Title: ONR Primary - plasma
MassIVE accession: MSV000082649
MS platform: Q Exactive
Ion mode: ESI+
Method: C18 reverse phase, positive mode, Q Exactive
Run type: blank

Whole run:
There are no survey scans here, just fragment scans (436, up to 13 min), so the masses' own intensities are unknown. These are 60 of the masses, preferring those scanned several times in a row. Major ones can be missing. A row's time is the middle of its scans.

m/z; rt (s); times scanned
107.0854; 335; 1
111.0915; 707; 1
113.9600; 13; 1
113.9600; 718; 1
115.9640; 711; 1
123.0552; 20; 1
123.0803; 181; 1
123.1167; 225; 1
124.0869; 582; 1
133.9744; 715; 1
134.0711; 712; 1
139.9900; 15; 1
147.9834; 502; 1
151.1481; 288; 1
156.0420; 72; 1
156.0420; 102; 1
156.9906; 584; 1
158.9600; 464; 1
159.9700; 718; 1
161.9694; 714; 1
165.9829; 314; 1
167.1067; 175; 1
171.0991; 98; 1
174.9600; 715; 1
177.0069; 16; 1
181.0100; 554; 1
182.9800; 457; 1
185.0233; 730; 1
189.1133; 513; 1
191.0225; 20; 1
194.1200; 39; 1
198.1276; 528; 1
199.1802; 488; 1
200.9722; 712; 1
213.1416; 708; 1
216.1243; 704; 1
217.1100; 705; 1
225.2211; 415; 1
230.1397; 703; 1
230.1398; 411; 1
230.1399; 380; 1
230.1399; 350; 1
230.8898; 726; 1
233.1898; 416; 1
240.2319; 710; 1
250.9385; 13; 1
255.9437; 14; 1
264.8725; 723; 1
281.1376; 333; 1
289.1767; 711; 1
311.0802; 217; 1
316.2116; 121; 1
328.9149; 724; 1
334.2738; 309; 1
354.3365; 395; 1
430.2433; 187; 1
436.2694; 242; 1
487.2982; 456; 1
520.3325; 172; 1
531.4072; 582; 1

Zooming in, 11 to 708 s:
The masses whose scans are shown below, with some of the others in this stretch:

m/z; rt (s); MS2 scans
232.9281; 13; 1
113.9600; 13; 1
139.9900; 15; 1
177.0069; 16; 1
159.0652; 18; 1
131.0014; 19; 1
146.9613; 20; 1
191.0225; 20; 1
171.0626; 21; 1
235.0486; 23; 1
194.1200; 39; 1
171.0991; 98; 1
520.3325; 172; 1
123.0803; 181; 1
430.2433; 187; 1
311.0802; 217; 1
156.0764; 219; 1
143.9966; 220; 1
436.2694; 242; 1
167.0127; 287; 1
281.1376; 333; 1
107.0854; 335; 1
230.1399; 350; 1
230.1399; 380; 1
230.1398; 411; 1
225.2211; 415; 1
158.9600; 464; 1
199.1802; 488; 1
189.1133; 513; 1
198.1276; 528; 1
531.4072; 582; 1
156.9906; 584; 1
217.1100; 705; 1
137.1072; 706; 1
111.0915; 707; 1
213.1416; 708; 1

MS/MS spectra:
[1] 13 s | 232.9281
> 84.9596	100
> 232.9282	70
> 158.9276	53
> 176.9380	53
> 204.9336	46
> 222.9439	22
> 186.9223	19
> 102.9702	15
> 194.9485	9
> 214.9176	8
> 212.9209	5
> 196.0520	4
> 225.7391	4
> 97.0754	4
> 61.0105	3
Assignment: Likely inorganic or metal-containing ion.

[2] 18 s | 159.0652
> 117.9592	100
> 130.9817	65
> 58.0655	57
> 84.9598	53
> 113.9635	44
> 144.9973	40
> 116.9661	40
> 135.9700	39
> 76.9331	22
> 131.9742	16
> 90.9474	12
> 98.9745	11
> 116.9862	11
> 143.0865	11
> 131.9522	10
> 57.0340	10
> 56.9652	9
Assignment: Tentative composition C7H11O4+. The call may need more than this one scan. Some main peaks are unassigned, so the spectrum may be mixed.

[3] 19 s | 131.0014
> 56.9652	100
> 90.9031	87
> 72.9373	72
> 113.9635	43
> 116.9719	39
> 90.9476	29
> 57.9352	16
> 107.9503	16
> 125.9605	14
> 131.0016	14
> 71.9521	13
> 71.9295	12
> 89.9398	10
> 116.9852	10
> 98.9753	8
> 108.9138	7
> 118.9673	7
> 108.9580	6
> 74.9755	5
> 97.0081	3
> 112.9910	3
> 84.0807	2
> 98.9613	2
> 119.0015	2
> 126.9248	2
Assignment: Likely inorganic or metal-containing ion.

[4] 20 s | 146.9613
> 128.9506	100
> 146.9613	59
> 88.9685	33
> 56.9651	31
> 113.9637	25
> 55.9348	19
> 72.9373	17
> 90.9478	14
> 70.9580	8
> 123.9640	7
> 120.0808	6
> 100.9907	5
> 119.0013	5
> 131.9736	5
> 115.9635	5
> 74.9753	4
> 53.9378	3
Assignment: Likely inorganic or metal-containing ion.

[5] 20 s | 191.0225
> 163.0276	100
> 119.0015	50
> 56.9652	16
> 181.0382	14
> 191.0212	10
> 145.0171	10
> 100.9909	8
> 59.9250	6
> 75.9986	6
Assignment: Reads as calcium adduct ion (CaC5H11O5+). This scan alone may not settle the call.

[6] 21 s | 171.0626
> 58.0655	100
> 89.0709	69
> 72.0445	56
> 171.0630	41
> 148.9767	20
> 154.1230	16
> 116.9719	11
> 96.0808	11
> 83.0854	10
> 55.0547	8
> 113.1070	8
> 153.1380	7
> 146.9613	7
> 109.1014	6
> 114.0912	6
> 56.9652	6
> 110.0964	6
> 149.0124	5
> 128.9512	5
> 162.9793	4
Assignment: Tentative composition C6H12NaO4+. The call may need more than this one scan.

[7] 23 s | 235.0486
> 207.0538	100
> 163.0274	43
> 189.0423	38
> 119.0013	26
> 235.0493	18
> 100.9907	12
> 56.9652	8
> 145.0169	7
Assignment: Likely metal adduct ion.

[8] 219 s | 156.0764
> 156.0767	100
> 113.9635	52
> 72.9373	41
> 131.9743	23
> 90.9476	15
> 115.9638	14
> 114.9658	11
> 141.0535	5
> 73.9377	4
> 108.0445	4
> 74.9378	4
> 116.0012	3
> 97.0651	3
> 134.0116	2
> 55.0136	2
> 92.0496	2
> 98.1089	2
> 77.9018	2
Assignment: Ion C6H10N3O2+, likely [M+H]+ of C6H9N3O2; structure open. Some main peaks are unassigned, so the spectrum may be mixed.

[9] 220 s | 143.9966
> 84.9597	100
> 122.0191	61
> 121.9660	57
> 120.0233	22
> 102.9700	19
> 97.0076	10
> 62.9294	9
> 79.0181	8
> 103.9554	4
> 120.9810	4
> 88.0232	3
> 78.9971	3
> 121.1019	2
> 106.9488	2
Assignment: Likely inorganic or metal-containing ion. This scan alone may not settle the call.

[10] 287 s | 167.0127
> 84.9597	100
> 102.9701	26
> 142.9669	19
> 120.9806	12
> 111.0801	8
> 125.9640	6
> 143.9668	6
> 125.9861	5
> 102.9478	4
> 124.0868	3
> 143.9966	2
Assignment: Likely inorganic or metal-containing ion.

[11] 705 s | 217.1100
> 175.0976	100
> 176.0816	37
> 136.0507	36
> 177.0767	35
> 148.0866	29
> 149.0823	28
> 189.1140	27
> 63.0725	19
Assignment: Mass differences fit CO to 189.1140. Fragments with one fitting formula: 149.0823 C7H9N4+, 148.0866 C8H10N3+.

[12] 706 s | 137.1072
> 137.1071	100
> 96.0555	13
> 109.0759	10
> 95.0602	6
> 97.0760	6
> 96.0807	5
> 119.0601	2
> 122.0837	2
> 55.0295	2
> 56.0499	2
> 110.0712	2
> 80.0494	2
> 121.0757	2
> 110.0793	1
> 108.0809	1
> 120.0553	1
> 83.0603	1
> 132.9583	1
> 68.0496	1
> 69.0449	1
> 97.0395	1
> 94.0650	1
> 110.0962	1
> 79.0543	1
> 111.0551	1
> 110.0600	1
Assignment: The ion is C8H13N2+.

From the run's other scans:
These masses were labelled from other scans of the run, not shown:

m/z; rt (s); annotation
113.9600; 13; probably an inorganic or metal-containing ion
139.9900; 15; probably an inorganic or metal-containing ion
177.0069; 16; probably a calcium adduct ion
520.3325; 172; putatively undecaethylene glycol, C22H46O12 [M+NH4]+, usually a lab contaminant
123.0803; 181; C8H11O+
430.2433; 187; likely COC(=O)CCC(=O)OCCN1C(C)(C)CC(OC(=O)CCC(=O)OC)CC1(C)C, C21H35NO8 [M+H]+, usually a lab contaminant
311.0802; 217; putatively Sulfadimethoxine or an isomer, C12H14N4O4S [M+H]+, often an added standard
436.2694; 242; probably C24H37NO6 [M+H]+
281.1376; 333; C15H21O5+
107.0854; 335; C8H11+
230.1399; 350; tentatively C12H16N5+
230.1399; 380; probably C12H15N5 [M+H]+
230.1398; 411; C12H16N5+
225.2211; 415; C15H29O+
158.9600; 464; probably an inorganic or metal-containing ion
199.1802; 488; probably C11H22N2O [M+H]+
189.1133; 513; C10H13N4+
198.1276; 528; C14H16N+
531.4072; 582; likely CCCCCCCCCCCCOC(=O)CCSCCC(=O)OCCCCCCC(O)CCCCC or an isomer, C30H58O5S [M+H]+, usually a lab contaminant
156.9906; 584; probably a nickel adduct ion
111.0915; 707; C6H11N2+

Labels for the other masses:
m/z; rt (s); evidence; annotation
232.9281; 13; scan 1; probably an inorganic or metal-containing ion
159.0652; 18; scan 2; tentatively C7H11O4+ (the spectrum may be mixed)
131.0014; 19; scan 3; probably an inorganic or metal-containing ion
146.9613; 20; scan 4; probably an inorganic or metal-containing ion
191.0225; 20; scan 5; probably a calcium adduct ion
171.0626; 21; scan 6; tentatively C6H12NaO4+
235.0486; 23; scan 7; probably a metal adduct ion
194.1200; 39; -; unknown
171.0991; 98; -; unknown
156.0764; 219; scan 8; probably C6H9N3O2 [M+H]+ (the spectrum may be mixed)
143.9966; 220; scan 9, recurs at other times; probably an inorganic or metal-containing ion (perhaps background, or a peak's tail)
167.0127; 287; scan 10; probably an inorganic or metal-containing ion
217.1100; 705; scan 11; unknown
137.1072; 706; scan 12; C8H13N2+
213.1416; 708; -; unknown